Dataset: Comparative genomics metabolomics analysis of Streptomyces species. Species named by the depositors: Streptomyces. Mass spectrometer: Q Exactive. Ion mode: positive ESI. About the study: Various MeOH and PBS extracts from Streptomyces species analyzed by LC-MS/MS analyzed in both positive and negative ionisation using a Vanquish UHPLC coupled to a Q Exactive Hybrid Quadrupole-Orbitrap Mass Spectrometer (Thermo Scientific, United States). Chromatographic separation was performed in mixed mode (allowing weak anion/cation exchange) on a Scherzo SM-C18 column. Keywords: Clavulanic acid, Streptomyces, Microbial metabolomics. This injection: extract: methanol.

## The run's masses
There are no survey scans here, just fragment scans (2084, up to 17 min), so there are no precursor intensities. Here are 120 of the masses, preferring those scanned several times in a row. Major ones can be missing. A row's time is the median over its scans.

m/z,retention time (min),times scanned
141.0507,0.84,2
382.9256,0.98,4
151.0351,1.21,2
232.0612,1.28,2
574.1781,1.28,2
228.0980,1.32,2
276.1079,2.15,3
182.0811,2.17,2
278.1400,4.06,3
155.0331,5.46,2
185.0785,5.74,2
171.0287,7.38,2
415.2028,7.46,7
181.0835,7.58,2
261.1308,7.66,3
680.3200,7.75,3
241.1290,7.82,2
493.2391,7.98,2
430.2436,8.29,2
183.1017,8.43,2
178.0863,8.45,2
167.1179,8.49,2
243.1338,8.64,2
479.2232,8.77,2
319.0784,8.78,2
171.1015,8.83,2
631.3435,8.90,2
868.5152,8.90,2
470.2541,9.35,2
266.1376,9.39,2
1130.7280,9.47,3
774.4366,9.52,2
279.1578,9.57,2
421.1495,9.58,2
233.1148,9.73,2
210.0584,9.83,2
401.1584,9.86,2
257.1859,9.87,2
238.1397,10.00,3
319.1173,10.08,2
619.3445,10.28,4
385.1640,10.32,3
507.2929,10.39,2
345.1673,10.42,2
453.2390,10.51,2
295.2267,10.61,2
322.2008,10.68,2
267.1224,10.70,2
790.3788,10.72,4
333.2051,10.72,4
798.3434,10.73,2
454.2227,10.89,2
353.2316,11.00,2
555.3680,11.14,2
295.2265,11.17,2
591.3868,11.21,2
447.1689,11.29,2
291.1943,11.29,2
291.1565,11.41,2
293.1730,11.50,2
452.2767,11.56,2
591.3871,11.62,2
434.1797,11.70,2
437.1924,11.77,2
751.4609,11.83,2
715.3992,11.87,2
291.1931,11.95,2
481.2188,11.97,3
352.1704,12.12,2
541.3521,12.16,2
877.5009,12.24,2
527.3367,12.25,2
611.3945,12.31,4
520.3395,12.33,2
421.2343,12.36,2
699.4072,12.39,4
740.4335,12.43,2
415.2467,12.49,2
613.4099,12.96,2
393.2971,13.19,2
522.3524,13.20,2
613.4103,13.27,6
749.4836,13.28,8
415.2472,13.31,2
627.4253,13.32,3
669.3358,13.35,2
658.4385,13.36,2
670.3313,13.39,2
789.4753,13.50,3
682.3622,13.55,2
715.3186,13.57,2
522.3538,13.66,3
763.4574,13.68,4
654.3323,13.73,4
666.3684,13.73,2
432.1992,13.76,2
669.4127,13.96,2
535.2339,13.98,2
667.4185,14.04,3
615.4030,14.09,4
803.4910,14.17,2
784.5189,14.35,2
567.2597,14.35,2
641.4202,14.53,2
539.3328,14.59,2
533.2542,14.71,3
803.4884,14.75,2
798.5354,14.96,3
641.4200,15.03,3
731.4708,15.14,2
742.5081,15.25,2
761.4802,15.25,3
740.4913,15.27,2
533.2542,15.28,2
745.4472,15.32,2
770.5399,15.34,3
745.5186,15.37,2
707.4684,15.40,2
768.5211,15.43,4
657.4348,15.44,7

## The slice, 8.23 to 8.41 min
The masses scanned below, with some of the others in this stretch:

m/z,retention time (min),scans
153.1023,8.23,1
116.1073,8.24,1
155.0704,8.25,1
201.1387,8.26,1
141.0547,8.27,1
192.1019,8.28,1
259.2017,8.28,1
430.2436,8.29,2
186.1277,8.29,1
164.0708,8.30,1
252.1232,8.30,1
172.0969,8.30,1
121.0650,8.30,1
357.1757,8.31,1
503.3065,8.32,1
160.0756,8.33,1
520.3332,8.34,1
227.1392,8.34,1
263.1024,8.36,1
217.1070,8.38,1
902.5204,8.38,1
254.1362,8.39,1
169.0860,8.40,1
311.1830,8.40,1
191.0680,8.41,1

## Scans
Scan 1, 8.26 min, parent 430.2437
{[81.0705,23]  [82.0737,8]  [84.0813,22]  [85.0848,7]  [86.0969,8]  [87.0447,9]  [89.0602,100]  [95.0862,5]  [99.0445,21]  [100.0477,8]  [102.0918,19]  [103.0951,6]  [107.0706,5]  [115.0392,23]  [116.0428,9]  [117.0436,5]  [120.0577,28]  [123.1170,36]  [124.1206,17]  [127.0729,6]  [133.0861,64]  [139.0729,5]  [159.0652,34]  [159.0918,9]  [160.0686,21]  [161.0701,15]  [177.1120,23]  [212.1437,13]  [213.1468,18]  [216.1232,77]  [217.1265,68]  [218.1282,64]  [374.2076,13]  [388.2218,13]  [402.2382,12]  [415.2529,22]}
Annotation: Ion formula probably C21H36NO8+. This scan alone may not settle the call.
Annotated peaks:
81.0705 = C6H9+
84.0813 = C5H10N+
86.0969 = C5H12N+
87.0447 = C4H7O2+
89.0602 = C4H9O2+
95.0862 = C7H11+
99.0445 = C5H7O2+
102.0918 = C5H12NO+
107.0706 = C4H11O3+
115.0392 = C5H7O3+
120.0577 = C8H8O+•
123.1170 = C9H15+
133.0861 = C6H13O3+
159.0652 = C7H11O4+
177.1120 = C8H17O4+
212.1437 = C15H18N+
216.1232 = C10H18NO4+

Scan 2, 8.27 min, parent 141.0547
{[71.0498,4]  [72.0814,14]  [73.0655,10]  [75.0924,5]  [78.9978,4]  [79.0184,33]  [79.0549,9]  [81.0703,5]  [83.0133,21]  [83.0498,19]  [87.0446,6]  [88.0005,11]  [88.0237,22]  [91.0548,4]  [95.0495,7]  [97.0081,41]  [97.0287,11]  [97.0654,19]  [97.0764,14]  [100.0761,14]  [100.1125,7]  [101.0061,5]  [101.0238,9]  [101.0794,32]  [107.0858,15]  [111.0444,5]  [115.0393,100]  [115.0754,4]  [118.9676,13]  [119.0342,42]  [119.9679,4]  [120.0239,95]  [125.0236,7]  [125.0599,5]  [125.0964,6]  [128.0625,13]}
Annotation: Composition C7H9O3+; not identified further. Much of the strong signal is not assigned to this ion.

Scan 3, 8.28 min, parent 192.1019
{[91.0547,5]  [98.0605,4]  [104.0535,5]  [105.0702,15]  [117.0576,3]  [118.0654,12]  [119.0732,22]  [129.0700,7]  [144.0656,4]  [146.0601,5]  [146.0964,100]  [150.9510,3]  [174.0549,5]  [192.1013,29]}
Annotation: Composition C11H14NO2+; not identified further.
Annotated peaks:
91.0547 = C7H7+ loss of C4H7NO2
98.0605 = C5H8NO+ loss of C6H6O
105.0702 = C8H9+ loss of C3H5NO2
118.0654 = C8H8N+ loss of C3H6O2
119.0732 = C8H9N+•
129.0700 = C10H9+ loss of CH5NO2
146.0601 = C9H8NO+ loss of C2H6O
146.0964 = C10H12N+ loss of CH2O2
192.1013 = precursor

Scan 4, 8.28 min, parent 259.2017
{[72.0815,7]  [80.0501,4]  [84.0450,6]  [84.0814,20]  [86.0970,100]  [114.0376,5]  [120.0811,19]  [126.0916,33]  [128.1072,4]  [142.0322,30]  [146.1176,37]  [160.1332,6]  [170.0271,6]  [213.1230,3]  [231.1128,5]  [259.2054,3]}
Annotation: C13H27N2O3+; most likely C13H26N2O3 as [M+H]+. No structure assigned. This scan alone may not settle the call.
Annotated peaks:
72.0815 = C4H10N+ loss of C9H17NO3
80.0501 = C5H6N+
84.0450 = C4H6NO+ loss of C9H21NO2
84.0814 = C5H10N+ loss of C8H17NO3
86.0970 = C5H12N+ loss of C8H15NO3
120.0811 = C8H10N+
126.0916 = C7H12NO+ loss of C6H15NO2
128.1072 = C7H14NO+ loss of C6H13NO2
146.1176 = C7H16NO2+ loss of C6H11NO
160.1332 = C8H18NO2+ loss of C5H9NO
259.2054 = precursor
Chance of each structure for C13H26N2O3 [M+H]+:
CCOC(=O)C(NC(=O)C(N)C(C)C)C(C)CC (in silico), p=0.12
other, p=0.88

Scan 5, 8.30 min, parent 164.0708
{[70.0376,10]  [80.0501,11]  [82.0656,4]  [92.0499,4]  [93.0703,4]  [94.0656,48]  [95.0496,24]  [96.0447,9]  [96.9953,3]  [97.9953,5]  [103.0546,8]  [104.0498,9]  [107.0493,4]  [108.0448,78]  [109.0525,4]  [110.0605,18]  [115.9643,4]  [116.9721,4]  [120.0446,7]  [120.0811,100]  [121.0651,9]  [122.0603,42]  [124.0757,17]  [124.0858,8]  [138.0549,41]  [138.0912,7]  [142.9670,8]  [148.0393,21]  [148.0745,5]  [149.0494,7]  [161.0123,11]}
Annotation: Composition C9H10NO2+; not identified further.
Annotated peaks:
80.0501 = C5H6N+ loss of C4H4O2
92.0499 = C6H6N+ loss of C3H4O2
93.0703 = C7H9+ loss of C2HNO2
94.0656 = C6H8N+ loss of C3H2O2
95.0496 = C6H7O+ loss of C3H3NO
96.0447 = C5H6NO+ loss of C4H4O
103.0546 = C8H7+ loss of CH3NO2
104.0498 = C7H6N+ loss of C2H4O2
108.0448 = C6H6NO+ loss of C3H4O
110.0605 = C6H8NO+ loss of C3H2O
120.0446 = C7H6NO+ loss of C2H4O
120.0811 = C8H10N+ loss of CO2
121.0651 = C8H9O+ loss of HNCO
122.0603 = C7H8NO+ loss of C2H2O
138.0549 = C7H8NO2+ loss of C2H2
148.0393 = C8H6NO2+ loss of CH4

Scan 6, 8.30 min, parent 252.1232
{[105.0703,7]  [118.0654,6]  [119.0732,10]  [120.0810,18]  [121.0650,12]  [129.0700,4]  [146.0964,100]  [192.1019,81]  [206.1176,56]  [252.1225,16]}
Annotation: C13H18NO4+; most likely C13H17NO4 as [M+H]+. No structure assigned.
Annotated peaks:
105.0703 = C8H9+ loss of C5H9NO4
118.0654 = C8H8N+ loss of C5H10O4
119.0732 = C8H9N+•
120.0810 = C8H10N+ loss of C5H8O4
121.0650 = C8H9O+ loss of C5H9NO3
146.0964 = C10H12N+ loss of C3H6O4
192.1019 = C11H14NO2+ loss of C2H4O2
206.1176 = C12H16NO2+ loss of CH2O2
252.1225 = precursor
Chance of each structure for C13H17NO4 [M+H]+:
COC(=O)C(C)NC(Cc1ccccc1)C(=O)O (in silico), p=0.10
1-methyl hydrogen 3-phenyl-2(s),2'(s)-iminodipropionate, COC(=O)C(Cc1ccccc1)NC(C)C(=O)O, p=0.08
CC(CC(=O)O)NC(Cc1ccccc1)C(=O)O (in silico), p=0.04
other, p=0.78

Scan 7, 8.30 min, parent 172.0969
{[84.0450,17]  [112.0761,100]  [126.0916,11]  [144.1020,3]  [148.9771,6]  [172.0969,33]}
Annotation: C8H14NO3+; most likely C8H13NO3 as [M+H]+. No structure assigned.
Annotated peaks:
84.0450 = C4H6NO+ loss of C4H8O2
112.0761 = C6H10NO+ loss of C2H4O2
126.0916 = C7H12NO+ loss of CH2O2
172.0969 = precursor

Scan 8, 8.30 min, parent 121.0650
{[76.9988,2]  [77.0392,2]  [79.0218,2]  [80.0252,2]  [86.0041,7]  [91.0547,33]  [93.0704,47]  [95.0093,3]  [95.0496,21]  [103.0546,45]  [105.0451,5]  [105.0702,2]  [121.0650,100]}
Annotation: Composition C8H9O+; not identified further.
Annotated peaks:
77.0392 = C6H5+ loss of C2H4O
91.0547 = C7H7+ loss of CH2O
93.0704 = C7H9+ loss of CO
95.0496 = C6H7O+ loss of C2H2
103.0546 = C8H7+ loss of H2O
121.0650 = precursor

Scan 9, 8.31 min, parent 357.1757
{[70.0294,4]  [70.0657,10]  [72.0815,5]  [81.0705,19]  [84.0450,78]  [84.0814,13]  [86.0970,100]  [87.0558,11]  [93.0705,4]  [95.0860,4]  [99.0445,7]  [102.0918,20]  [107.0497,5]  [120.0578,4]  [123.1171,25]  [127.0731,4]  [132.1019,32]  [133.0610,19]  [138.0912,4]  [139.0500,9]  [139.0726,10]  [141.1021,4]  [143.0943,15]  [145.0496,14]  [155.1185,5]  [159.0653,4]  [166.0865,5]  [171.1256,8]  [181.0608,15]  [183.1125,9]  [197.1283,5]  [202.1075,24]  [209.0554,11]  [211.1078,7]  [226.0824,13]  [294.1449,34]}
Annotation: C15H25N4O6+; most likely C15H24N4O6 as [M+H]+. No structure assigned.
Annotated peaks:
70.0294 = C3H4NO+
70.0657 = C4H8N+
72.0815 = C4H10N+
81.0705 = C6H9+
84.0450 = C4H6NO+
84.0814 = C5H10N+
86.0970 = C5H12N+
87.0558 = C3H7N2O+
95.0860 = C7H11+
99.0445 = C5H7O2+
102.0918 = C5H12NO+
107.0497 = C7H7O+
123.1171 = C9H15+
132.1019 = C6H14NO2+
133.0610 = C4H9N2O3+
139.0500 = C6H7N2O2+
139.0726 = C3H11N2O4+
145.0496 = C6H9O4+
155.1185 = C8H15N2O+
166.0865 = C9H12NO2+ loss of C6H13N3O4
181.0608 = C8H9N2O3+ loss of C7H16N2O3
183.1125 = C9H15N2O2+ loss of C6H10N2O4
197.1283 = C10H17N2O2+ loss of C5H8N2O4
202.1075 = C9H16NO4+ loss of C6H9N3O2
209.0554 = C9H9N2O4+ loss of C6H16N2O2
211.1078 = C10H15N2O3+ loss of C5H10N2O3
226.0824 = C9H12N3O4+ loss of C6H13NO2
294.1449 = C14H20N3O4+ loss of CH5NO2

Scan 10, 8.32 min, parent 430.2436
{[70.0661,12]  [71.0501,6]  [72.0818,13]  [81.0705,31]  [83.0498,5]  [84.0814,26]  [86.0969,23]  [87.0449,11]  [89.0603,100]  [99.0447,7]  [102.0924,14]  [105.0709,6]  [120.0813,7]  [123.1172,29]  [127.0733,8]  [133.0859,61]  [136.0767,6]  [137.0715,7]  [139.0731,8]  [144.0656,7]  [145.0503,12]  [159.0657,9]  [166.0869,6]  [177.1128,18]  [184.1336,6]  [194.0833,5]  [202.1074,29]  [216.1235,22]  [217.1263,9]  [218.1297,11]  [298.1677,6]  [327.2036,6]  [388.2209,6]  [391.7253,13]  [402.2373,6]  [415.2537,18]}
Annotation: Ion formula probably C21H36NO8+. This scan alone may not settle the call.
Annotated peaks:
70.0661 = C4H8N+
71.0501 = C4H7O+
72.0818 = C4H10N+
81.0705 = C6H9+
83.0498 = C5H7O+
84.0814 = C5H10N+
86.0969 = C5H12N+
87.0449 = C4H7O2+
89.0603 = C4H9O2+
99.0447 = C5H7O2+
102.0924 = C5H12NO+
105.0709 = C8H9+
120.0813 = C8H10N+
123.1172 = C9H15+
133.0859 = C6H13O3+
136.0767 = C8H10NO+
144.0656 = C6H10NO3+
145.0503 = C6H9O4+
159.0657 = C7H11O4+
166.0869 = C9H12NO2+
177.1128 = C8H17O4+
184.1336 = C10H18NO2+
202.1074 = C9H16NO4+
216.1235 = C10H18NO4+

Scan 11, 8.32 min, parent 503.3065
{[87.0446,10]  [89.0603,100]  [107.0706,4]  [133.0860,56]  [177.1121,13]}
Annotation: Neutral formula C22H46O12 ([M+H]+); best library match undecaethylene glycol, SMILES OCCOCCOCCOCCOCCOCCOCCOCCOCCOCCOCCO. No standard was run, so an isomer is possible.
Annotated peaks:
87.0446 = C4H7O2+
89.0603 = C4H9O2+ (*CCOCCO)
107.0706 = C4H11O3+ (*OCCOCCO)
133.0860 = C6H13O3+ (*CCOCCOCCO)
177.1121 = C8H17O4+ (*CCOCCOCCOCCO)

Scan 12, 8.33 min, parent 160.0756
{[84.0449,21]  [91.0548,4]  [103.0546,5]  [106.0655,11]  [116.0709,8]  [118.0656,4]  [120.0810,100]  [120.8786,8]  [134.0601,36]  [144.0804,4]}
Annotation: Composition C10H10NO+; not identified further.
Annotated peaks:
84.0449 = C4H6NO+ loss of C6H4
103.0546 = C8H7+ loss of C2H3NO
106.0655 = C7H8N+ loss of C3H2O
134.0601 = C8H8NO+ loss of C2H2

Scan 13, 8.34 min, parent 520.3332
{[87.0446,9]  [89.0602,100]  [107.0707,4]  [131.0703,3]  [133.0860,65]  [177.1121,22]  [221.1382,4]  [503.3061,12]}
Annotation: Elutes with scan 11, and together they fit one molecule, C22H46O12, as [M+H]+ there and [M+NH4]+ here. Level 2: undecaethylene glycol | C22H46O12 | [M+NH4]+ | OCCOCCOCCOCCOCCOCCOCCOCCOCCOCCOCCO.
Annotated peaks:
87.0446 = C4H7O2+
89.0602 = C4H9O2+ (*CCOCCO)
131.0703 = C6H11O3+
133.0860 = C6H13O3+ (*CCOCCOCCO)
177.1121 = C8H17O4+ (*CCOCCOCCOCCO)
221.1382 = C10H21O5+ (*CCOCCOCCOCCOCCO)
503.3061 = C22H47O12+ loss of NH3

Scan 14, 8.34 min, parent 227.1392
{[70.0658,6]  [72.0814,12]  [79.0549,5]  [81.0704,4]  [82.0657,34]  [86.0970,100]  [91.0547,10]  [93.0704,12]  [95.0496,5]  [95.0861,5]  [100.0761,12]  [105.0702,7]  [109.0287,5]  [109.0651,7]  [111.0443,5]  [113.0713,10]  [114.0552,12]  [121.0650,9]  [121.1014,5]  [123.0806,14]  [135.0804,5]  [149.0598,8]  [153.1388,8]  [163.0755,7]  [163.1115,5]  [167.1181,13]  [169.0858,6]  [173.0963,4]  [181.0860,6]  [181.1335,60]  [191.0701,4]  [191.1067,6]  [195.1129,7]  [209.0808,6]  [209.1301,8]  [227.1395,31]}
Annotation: C11H19N2O3+; most likely C11H18N2O3 as [M+H]+. No structure assigned.
Annotated peaks:
70.0658 = C4H8N+ loss of C7H11NO3
72.0814 = C4H10N+ loss of C7H9NO3
79.0549 = C6H7+ loss of C5H12N2O3
81.0704 = C6H9+ loss of C5H10N2O3
82.0657 = C5H8N+ loss of C6H11NO3
86.0970 = C5H12N+ loss of C6H7NO3
91.0547 = C7H7+ loss of C4H12N2O3
93.0704 = C7H9+ loss of C4H10N2O3
95.0496 = C6H7O+ loss of C5H12N2O2
95.0861 = C7H11+ loss of C4H8N2O3
100.0761 = C5H10NO+ loss of C6H9NO2
105.0702 = C8H9+ loss of C3H10N2O3
109.0287 = C6H5O2+ loss of C5H14N2O
109.0651 = C7H9O+ loss of C4H10N2O2
111.0443 = C6H7O2+ loss of C5H12N2O
113.0713 = C5H9N2O+ loss of C6H10O2
114.0552 = C5H8NO2+ loss of C6H11NO
121.0650 = C8H9O+ loss of C3H10N2O2
121.1014 = C9H13+ loss of C2H6N2O3
123.0806 = C8H11O+ loss of C3H8N2O2
135.0804 = C9H11O+ loss of C2H8N2O2
149.0598 = C9H9O2+
153.1388 = C9H17N2+ loss of C2H2O3
163.0755 = C10H11O2+
167.1181 = C9H15N2O+ loss of C2H4O2
169.0858 = C9H13O3+ loss of C2H6N2
181.0860 = C10H13O3+ loss of CH6N2
181.1335 = C10H17N2O+ loss of CH2O2
195.1129 = C10H15N2O2+ loss of CH4O
227.1395 = precursor
Chance of each structure for C11H18N2O3 [M+H]+:
cyclo(2-Hydroxy-Pro-Leu), CC(C)CC1NC(=O)C2(O)CCCN2C1=O, p=0.08
CC(C)C(NC(=O)C1CCC=CN1)C(=O)O (in silico), p=0.05
Staphyloamide A, CCC(C)C1NC(=O)C2(O)CCCN2C1=O, p=0.03
other, p=0.84

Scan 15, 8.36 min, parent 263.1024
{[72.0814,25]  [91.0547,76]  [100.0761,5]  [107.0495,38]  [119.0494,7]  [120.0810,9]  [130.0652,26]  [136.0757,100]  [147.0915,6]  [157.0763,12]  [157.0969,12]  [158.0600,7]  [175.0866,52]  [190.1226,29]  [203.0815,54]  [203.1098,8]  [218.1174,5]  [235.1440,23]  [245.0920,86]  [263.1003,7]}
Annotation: C13H15N2O4+; most likely C13H14N2O4 as [M+H]+. No structure assigned.
Annotated peaks:
72.0814 = C4H10N+ loss of C9H5NO4
91.0547 = C7H7+ loss of C6H8N2O4
100.0761 = C5H10NO+ loss of C8H5NO3
107.0495 = C7H7O+ loss of C6H8N2O3
119.0494 = C8H7O+ loss of C5H8N2O3
120.0810 = C8H10N+ loss of C5H5NO4
130.0652 = C9H8N+ loss of C4H7NO4
136.0757 = C8H10NO+ loss of C5H5NO3
147.0915 = C9H11N2+ loss of C4H4O4
157.0763 = C10H9N2+ loss of C3H6O4
158.0600 = C10H8NO+ loss of C3H7NO3
175.0866 = C10H11N2O+ loss of C3H4O3
203.0815 = C11H11N2O2+ loss of C2H4O2
245.0920 = C13H13N2O3+ loss of H2O
263.1003 = precursor
Chance of each structure for C13H14N2O4 [M+H]+:
O=C(O)CC1NC(=O)C(Cc2ccccc2)NC1=O, p=0.20
other, p=0.80

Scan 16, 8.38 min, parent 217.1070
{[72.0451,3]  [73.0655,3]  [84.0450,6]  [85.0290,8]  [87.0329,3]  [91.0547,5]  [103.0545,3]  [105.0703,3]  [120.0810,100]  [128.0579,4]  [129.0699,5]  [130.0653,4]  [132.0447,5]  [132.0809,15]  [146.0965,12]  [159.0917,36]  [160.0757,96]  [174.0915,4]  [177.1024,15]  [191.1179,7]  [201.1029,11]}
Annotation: By mass alone: 160.0757 C10H10NO+, 159.0917 C10H11N2+, 146.0965 C10H12N+, 132.0809 C9H10N+, 120.0810 C8H10N+, 91.0547 C7H7+, 85.0290 C4H5O2+, 84.0450 C4H6NO+. Often a marker: 159.0917 (tryptophan immonium), 120.0810 (phenylalanine immonium); isomers are possible. No confident formula. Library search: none.

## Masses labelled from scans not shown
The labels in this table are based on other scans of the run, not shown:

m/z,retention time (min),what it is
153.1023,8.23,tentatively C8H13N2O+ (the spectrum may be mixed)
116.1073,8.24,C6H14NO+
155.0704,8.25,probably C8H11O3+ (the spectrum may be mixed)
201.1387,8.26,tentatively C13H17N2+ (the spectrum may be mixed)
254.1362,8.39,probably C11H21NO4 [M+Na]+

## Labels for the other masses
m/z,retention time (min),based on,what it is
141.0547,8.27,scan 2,probably C7H9O3+ (the spectrum may be mixed)
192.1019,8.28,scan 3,C11H14NO2+
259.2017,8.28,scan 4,probably C13H26N2O3 [M+H]+
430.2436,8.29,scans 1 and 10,tentatively C21H36NO8+
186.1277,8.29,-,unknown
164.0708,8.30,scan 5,C9H10NO2+
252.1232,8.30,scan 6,probably C13H17NO4 [M+H]+
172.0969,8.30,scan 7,probably C8H13NO3 [M+H]+
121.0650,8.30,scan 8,C8H9O+
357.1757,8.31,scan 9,probably C15H24N4O6 [M+H]+
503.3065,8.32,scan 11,"putatively undecaethylene glycol, C22H46O12 [M+H]+, usually a lab contaminant"
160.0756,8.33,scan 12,C10H10NO+
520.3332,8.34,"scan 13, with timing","probably [M+NH4]+ of the molecule that gives 503.3065 (putatively undecaethylene glycol), usually a lab contaminant"
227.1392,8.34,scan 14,probably C11H18N2O3 [M+H]+
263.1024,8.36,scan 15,probably C13H14N2O4 [M+H]+
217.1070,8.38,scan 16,unknown
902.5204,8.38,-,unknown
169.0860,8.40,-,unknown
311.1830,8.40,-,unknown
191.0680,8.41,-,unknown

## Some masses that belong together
- At 8.32 min, 2 masses probably come from one molecule, putatively undecaethylene glycol (C22H46O12), usually a lab contaminant: 503.3065 [M+H]+ and 520.3332 [M+NH4]+.